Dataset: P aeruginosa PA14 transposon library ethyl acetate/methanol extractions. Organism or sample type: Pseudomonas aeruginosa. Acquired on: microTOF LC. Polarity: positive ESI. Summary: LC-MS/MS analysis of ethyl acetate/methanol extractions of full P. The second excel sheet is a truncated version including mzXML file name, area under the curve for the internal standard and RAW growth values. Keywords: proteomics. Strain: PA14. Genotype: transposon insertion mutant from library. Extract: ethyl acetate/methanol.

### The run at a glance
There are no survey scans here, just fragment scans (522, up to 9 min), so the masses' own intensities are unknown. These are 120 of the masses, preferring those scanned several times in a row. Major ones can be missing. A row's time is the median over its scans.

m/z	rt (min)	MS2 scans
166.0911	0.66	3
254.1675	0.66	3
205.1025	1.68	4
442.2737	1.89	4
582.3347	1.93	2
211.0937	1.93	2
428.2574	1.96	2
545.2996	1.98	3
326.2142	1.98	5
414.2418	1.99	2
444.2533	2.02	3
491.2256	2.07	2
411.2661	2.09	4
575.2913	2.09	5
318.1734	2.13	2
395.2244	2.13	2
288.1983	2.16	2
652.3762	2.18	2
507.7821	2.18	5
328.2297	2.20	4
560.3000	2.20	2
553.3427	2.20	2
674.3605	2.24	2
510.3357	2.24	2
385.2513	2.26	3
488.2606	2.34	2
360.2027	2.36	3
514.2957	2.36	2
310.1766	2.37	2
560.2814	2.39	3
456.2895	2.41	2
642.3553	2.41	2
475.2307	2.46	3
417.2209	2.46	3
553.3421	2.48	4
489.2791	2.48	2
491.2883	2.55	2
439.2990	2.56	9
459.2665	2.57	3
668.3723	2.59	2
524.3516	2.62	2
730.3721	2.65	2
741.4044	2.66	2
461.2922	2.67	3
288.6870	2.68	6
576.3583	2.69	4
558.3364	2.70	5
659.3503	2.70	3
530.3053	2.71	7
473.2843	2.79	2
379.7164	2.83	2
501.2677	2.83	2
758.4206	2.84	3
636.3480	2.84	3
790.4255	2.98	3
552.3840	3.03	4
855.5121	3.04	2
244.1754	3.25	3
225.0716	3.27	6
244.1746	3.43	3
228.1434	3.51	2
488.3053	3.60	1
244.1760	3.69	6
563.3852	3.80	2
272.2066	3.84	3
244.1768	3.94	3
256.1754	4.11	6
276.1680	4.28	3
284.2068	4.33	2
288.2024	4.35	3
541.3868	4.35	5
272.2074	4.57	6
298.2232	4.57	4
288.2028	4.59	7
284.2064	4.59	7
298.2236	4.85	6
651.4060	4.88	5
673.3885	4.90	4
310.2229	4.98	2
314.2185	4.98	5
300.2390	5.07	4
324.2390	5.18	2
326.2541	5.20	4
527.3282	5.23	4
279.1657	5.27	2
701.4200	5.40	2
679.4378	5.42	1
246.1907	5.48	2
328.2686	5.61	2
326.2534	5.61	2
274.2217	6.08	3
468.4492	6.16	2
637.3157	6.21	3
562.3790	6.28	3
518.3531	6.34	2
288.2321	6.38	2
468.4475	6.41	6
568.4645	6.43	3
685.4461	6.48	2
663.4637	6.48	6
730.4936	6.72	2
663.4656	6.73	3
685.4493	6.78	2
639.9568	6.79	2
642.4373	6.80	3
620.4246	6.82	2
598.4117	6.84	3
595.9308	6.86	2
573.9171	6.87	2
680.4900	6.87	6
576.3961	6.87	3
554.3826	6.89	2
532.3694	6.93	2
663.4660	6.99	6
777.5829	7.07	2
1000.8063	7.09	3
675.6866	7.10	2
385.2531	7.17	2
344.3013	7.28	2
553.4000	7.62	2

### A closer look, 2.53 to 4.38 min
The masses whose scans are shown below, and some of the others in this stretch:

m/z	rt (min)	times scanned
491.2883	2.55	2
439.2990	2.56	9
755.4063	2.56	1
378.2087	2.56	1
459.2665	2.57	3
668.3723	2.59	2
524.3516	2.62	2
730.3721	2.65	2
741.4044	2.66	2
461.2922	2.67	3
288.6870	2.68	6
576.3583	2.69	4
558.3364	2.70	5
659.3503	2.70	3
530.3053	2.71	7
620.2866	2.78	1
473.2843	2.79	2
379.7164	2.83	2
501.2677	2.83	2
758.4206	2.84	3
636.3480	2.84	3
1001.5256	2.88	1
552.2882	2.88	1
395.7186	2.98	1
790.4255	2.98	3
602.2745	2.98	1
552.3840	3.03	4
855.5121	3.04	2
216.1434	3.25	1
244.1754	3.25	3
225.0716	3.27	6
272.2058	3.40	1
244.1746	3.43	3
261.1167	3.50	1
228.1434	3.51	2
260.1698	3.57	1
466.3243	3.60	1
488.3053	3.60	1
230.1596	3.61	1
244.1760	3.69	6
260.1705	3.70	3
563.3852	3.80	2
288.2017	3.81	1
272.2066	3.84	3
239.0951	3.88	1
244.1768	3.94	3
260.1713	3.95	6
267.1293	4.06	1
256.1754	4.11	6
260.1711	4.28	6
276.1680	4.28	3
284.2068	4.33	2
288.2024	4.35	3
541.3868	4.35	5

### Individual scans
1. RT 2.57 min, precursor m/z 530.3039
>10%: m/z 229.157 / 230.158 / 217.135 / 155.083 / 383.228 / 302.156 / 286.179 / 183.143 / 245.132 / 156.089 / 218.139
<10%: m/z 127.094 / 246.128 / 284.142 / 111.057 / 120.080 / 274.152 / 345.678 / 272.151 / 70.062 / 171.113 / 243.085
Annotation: Tentatively CCC(C)C(NC(=O)C1CCCN1C(=O)CNC(=O)C1CCCN1C(=O)C(N)Cc1ccccc1)C(=O)O or a related isomer (C27H39N5O6, [M+H]+). Estimated probability 0.52. Class: Polypeptides. A better scan would help confirm this.
Peaks:
- 383.228 C18H31N4O5+
- 246.128 C18H16N+
- 245.132 C19H17+
- 217.135 C13H17N2O+
- 171.113 C8H15N2O2+
- 156.089 C5H10N5O+
- 155.083 C7H11N2O2+
- 120.080 C8H10N+
Ranked candidates for C27H39N5O6 [M+H]+:
- CCC(C)C(NC(=O)C1CCCN1C(=O)CNC(=O)C1CCCN1C(=O)C(N)Cc1ccccc1)C(=O)O (0.33)
- CC(C)CC(NC(=O)C1CCCN1C(=O)CNC(=O)C1CCCN1C(=O)C(N)Cc1ccccc1)C(=O)O (in silico) (0.07)
- CCC(C)C(NC(=O)C1CCCN1C(=O)C(Cc1ccccc1)NC(=O)C1CCCN1C(=O)CN)C(=O)O (0.03)
- other (0.57)

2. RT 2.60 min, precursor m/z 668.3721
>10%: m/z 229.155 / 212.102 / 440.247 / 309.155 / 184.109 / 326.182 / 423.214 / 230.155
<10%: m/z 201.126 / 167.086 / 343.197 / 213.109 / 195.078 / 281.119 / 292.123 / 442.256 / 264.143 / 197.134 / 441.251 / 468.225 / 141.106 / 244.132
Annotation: Ion formula probably C29H50N9O9+. Estimated probability 0.81.
Peaks:
- 230.155 C15H20NO+
- 229.155 C11H21N2O3+
- 201.126 C14H17O+
- 195.078 C9H11N2O3+
- 184.109 C8H14N3O2+
- 167.086 C13H11+

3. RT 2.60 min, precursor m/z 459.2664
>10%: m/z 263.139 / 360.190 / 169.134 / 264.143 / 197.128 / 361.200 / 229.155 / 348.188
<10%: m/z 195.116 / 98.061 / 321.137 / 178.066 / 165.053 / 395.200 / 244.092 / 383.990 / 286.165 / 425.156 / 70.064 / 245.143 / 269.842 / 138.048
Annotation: Ion formula probably C24H35N4O5+. A better scan would help confirm this. Estimated probability 0.75.
Peaks:
- 395.200 C23H27N2O4+
- 360.190 C19H26N3O4+ (loss of C5H9NO)
- 348.188 C18H26N3O4+
- 286.165 C14H24NO5+
- 263.139 C14H19N2O3+
- 244.092 C9H14N3O5+
- 229.155 C11H21N2O3+
- 197.128 C10H17N2O2+
- 195.116 C15H15+
- 178.066 C13H8N+
- 169.134 C9H17N2O+
- 98.061 C5H8NO+
- 70.064 C4H8N+

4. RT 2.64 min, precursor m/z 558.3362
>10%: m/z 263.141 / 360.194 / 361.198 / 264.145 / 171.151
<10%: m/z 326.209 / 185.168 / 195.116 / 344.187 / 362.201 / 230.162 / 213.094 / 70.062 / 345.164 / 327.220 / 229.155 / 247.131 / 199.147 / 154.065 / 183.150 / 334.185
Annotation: [M+H]+ of C29H43N5O6; probably CC(C)C(N)C(=O)NC(C(=O)N1CCCC1C(=O)N1CCCC1C(=O)NC(Cc1ccccc1)C(=O)O)C(C)C or a near isomer. Estimated probability 0.76. Class: Polypeptides.
Peaks:
- 360.194 C19H26N3O4+
- 344.187 C20H26NO4+
- 230.162 C9H20N5O2+
- 229.155 C11H21N2O3+
- 195.116 C15H15+
- 171.151 C9H19N2O+

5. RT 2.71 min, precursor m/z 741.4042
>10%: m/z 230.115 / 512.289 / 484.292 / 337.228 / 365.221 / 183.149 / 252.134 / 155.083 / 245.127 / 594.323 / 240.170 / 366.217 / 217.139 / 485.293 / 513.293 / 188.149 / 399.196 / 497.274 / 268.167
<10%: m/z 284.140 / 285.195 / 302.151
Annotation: Tentatively CCC(C)C(NC(=O)C1CCCN1C(=O)CNC(=O)C1CCCN1C(=O)C(N)Cc1ccccc1)C(=O)N1CCCC1C(=O)NC(CC(N)=O)C(=O)O or a related isomer (C36H52N8O9, [M+H]+). Estimated probability 0.63.
Peaks:
- 252.134 C12H18N3O3+
- 240.170 C12H22N3O2+
- 217.139 C7H17N6O2+
- 183.149 C10H19N2O+
- 155.083 C7H11N2O2+

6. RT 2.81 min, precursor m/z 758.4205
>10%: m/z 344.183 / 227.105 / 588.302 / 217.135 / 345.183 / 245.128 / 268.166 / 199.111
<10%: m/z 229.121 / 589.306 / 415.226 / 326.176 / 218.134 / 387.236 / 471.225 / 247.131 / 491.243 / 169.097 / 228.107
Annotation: C37H56N7O10+; most likely C37H55N7O10 as [M+H]+. No structure assigned. Estimated probability 0.87. Class: Carboxylic acids and derivatives.
Peaks:
- 268.166 C13H22N3O3+
- 245.128 C14H17N2O2+
- 217.135 C13H17N2O+
- 199.111 C14H15O+
Ranked candidates for C37H55N7O10 [M+H]+:
- CC(NC(=O)C(N)C(C)C)C(=O)N1CCCC1C(=O)NC(Cc1ccccc1)C(=O)N1CCCC1C(=O)NC(CCC(=O)O)C(=O)NC(C(=O)O)C(C)C (in silico) (0.22)
- other (0.78)

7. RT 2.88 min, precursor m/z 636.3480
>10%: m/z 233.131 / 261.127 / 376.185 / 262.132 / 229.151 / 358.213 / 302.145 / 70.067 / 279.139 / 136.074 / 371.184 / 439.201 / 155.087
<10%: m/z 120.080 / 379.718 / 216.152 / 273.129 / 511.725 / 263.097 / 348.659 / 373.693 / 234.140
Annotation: C34H46N5O7+; most likely C34H45N5O7 as [M+H]+. No structure assigned. A better scan would help confirm this. Estimated probability 0.86.
Peaks:
- 439.201 C23H27N4O5+
- 302.145 C11H20N5O5+
- 279.139 C19H19O2+
- 273.129 C20H17O+
- 263.097 C8H15N4O6+
- 261.127 C19H17O+
- 155.087 C12H11+
- 120.080 C8H10N+

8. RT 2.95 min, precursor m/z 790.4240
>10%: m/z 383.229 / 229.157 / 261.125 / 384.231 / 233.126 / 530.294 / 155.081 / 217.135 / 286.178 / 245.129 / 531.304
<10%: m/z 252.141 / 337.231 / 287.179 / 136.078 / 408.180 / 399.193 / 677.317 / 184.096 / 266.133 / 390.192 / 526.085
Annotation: Tentatively CCC(C)C(NC(=O)C1CCCN1C(=O)CNC(=O)C1CCCN1C(=O)C(Cc1ccccc1)NC(=O)C1CCCN1C(=O)C(N)Cc1ccc(O)cc1)C(=O)O or a related isomer (C41H55N7O9, [M+H]+). A better scan would help confirm this. Estimated probability 0.60.
Peaks:
- 677.317 C36H45N4O9+
- 287.179 C22H23+
- 245.129 C14H17N2O2+
- 217.135 C13H17N2O+
- 155.081 C7H11N2O2+

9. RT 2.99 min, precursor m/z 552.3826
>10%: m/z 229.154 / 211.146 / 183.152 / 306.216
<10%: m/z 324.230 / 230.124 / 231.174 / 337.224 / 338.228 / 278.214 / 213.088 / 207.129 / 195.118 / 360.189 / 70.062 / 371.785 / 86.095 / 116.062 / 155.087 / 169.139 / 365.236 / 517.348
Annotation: Ion formula probably C28H50N5O6+. A better scan would help confirm this. Estimated probability 0.62.
Peaks:
- 338.228 C14H32N3O6+
- 337.224 C17H29N4O3+
- 324.230 C17H30N3O3+
- 278.214 C17H28NO2+
- 231.174 C16H23O+
- 230.124 C8H16N5O3+
- 229.154 C11H21N2O3+
Ranked candidates for C28H49N5O6 [M+H]+:
- CCC(C)C(N)C(=O)N1CCCC1C(=O)NC(C(=O)N1CCCC1C(=O)NC(C(=O)O)C(C)CC)C(C)CC (in silico) (0.08)
- CC(C)CC(N)C(=O)N1CCCC1C(=O)NC(CC(C)C)C(=O)N1CCCC1C(=O)NC(CC(C)C)C(=O)O (0.03)
- other (0.89)

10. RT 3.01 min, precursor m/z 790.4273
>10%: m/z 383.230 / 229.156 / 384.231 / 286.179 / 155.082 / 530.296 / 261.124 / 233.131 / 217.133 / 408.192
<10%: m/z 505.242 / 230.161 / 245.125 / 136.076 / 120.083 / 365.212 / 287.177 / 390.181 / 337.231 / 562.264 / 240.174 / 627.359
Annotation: Tentatively CCC(C)C(NC(=O)C1CCCN1C(=O)CNC(=O)C1CCCN1C(=O)C(Cc1ccccc1)NC(=O)C1CCCN1C(=O)C(N)Cc1ccc(O)cc1)C(=O)O or a related isomer (C41H55N7O9, [M+H]+). Estimated probability 0.69.
Peaks:
- 261.124 C14H17N2O3+
- 245.125 C9H17N4O4+
- 229.156 C11H21N2O3+
- 217.133 C13H17N2O+
- 155.082 C7H11N2O2+
- 136.076 C8H10NO+

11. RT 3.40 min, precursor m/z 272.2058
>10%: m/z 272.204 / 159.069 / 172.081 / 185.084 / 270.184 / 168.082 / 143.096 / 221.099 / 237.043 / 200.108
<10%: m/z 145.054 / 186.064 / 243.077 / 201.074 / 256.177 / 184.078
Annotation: Ion formula probably C18H26NO+.

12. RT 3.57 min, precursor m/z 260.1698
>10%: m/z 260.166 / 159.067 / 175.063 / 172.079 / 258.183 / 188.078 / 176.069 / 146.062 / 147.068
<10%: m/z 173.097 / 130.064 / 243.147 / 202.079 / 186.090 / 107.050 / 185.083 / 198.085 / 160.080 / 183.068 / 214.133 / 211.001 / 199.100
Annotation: Likely calcium adduct ion: CaC15H26N+. A better scan would help confirm this. Estimated probability 0.51.

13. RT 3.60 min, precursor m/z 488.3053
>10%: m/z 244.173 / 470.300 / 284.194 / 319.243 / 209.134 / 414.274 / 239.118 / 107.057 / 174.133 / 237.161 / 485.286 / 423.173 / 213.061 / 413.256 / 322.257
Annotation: Ion formula probably C26H43NNaO6+. A better scan would help confirm this.

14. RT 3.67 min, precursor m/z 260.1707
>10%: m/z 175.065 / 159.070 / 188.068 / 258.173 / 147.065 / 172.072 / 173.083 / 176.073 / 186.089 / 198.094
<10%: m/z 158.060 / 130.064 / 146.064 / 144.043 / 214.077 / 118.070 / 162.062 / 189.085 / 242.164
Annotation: Likely calcium adduct ion: CaC15H26N+. A better scan would help confirm this. Estimated probability 0.69.

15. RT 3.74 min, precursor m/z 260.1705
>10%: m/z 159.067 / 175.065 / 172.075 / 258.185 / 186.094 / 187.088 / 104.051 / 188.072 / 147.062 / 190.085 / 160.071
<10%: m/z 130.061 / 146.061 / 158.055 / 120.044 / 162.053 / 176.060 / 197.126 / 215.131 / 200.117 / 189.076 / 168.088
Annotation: Likely calcium adduct ion: CaC15H26N+. Estimated probability 0.82.

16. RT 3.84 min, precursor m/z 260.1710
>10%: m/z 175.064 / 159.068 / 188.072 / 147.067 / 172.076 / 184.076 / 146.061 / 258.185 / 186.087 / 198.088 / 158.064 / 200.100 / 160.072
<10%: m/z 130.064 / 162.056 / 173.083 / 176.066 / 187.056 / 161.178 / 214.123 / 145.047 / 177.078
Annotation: Likely calcium adduct ion: CaC15H26N+. A better scan would help confirm this. Estimated probability 0.77.

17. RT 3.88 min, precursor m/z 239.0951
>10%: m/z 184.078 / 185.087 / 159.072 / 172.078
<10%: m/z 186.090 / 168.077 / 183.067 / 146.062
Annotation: Likely calcium adduct ion: CaC9H17N3O2+. A better scan would help confirm this. Estimated probability 0.70.

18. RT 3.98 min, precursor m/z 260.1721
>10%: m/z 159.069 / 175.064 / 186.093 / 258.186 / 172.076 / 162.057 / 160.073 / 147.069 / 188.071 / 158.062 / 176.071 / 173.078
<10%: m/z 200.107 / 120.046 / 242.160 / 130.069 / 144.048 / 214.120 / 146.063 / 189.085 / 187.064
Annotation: Likely calcium adduct ion: CaC15H26N+. A better scan would help confirm this. Estimated probability 0.81.

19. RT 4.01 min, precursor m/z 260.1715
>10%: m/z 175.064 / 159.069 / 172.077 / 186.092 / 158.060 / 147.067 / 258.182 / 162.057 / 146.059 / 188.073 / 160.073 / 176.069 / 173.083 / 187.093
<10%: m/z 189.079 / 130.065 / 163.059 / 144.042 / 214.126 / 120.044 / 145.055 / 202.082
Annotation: Likely calcium adduct ion: CaC15H26N+. Estimated probability 0.82.

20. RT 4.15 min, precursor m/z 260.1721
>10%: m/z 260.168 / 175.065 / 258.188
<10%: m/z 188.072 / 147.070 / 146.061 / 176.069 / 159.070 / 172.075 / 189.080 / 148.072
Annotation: Likely calcium adduct ion: CaC15H26N+. A better scan would help confirm this. Estimated probability 0.64.

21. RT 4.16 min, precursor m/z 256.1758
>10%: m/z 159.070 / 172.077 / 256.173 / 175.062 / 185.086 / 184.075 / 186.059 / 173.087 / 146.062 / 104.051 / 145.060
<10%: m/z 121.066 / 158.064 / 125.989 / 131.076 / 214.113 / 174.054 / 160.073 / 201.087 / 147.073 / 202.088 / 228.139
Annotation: Likely calcium adduct ion: CaC13H28O2+. Estimated probability 0.65.

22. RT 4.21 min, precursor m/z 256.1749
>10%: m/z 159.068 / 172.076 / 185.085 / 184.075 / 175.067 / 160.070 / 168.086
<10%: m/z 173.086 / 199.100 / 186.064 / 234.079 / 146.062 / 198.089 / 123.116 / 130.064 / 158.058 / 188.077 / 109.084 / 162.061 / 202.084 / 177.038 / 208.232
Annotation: Likely calcium adduct ion: CaC13H28O2+. Estimated probability 0.65.

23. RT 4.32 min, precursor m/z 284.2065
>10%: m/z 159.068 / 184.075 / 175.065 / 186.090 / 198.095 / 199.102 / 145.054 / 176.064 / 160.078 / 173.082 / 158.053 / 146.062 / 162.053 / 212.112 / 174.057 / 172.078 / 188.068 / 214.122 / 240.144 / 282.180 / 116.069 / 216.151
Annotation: Likely calcium adduct ion: CaC15H32O2+. A better scan would help confirm this. Estimated probability 0.67.

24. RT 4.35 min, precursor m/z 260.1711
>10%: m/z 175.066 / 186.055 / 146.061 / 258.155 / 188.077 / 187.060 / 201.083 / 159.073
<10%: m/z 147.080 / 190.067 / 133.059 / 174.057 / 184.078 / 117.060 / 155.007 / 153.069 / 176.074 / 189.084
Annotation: Likely calcium adduct ion: CaC15H26N+. A better scan would help confirm this. Estimated probability 0.69.

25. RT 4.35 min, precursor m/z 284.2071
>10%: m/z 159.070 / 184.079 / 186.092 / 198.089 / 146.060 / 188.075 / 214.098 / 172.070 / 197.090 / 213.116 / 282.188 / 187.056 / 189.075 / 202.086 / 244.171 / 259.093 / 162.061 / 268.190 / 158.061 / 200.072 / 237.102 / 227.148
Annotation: Likely calcium adduct ion: CaC15H32O2+. A better scan would help confirm this. Estimated probability 0.69.

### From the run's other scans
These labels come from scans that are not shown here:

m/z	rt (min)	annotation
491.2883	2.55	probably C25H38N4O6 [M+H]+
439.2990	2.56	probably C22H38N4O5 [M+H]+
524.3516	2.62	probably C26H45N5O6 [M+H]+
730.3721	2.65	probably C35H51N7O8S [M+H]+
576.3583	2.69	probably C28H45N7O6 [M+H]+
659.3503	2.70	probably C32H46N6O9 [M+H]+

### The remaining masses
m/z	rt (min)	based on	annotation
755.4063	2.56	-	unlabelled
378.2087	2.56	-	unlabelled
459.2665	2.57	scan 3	tentatively C24H35N4O5+
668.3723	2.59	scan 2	tentatively C29H50N9O9+
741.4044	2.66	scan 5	tentatively CCC(C)C(NC(=O)C1CCCN1C(=O)CNC(=O)C1CCCN1C(=O)C(N)Cc1ccccc1)C(=O)N1CCCC1C(=O)NC(CC(N)=O)C(=O)O or an isomer, C36H52N8O9 [M+H]+
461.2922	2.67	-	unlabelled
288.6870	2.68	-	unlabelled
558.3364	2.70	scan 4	likely CC(C)C(N)C(=O)NC(C(=O)N1CCCC1C(=O)N1CCCC1C(=O)NC(Cc1ccccc1)C(=O)O)C(C)C or an isomer, C29H43N5O6 [M+H]+
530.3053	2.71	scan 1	tentatively CCC(C)C(NC(=O)C1CCCN1C(=O)CNC(=O)C1CCCN1C(=O)C(N)Cc1ccccc1)C(=O)O or an isomer, C27H39N5O6 [M+H]+
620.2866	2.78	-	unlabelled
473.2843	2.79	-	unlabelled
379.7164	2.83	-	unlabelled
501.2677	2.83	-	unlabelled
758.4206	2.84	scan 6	probably C37H55N7O10 [M+H]+
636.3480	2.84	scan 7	probably C34H45N5O7 [M+H]+
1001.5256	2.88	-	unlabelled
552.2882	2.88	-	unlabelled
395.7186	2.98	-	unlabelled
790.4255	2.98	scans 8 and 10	tentatively CCC(C)C(NC(=O)C1CCCN1C(=O)CNC(=O)C1CCCN1C(=O)C(Cc1ccccc1)NC(=O)C1CCCN1C(=O)C(N)Cc1ccc(O)cc1)C(=O)O or an isomer, C41H55N7O9 [M+H]+
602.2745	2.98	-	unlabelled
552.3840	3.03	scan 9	tentatively C28H50N5O6+
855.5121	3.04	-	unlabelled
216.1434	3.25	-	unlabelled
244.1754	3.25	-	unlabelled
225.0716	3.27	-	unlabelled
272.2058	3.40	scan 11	tentatively C18H26NO+
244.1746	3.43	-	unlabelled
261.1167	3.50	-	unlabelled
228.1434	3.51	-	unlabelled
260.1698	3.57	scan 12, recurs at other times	probably a calcium adduct ion (perhaps background, or a peak's tail)
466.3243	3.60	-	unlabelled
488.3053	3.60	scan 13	tentatively C26H43NNaO6+
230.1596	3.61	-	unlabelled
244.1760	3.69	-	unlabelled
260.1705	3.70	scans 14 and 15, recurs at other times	probably a calcium adduct ion (perhaps background, or a peak's tail)
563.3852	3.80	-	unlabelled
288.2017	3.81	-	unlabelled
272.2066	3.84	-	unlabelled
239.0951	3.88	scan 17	probably a calcium adduct ion
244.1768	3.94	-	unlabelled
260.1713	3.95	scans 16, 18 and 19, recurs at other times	probably a calcium adduct ion (perhaps background, or a peak's tail)
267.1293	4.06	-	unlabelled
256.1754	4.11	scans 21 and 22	probably a calcium adduct ion
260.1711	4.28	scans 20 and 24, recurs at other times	probably a calcium adduct ion (perhaps background, or a peak's tail)
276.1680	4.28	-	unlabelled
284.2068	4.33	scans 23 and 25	probably a calcium adduct ion
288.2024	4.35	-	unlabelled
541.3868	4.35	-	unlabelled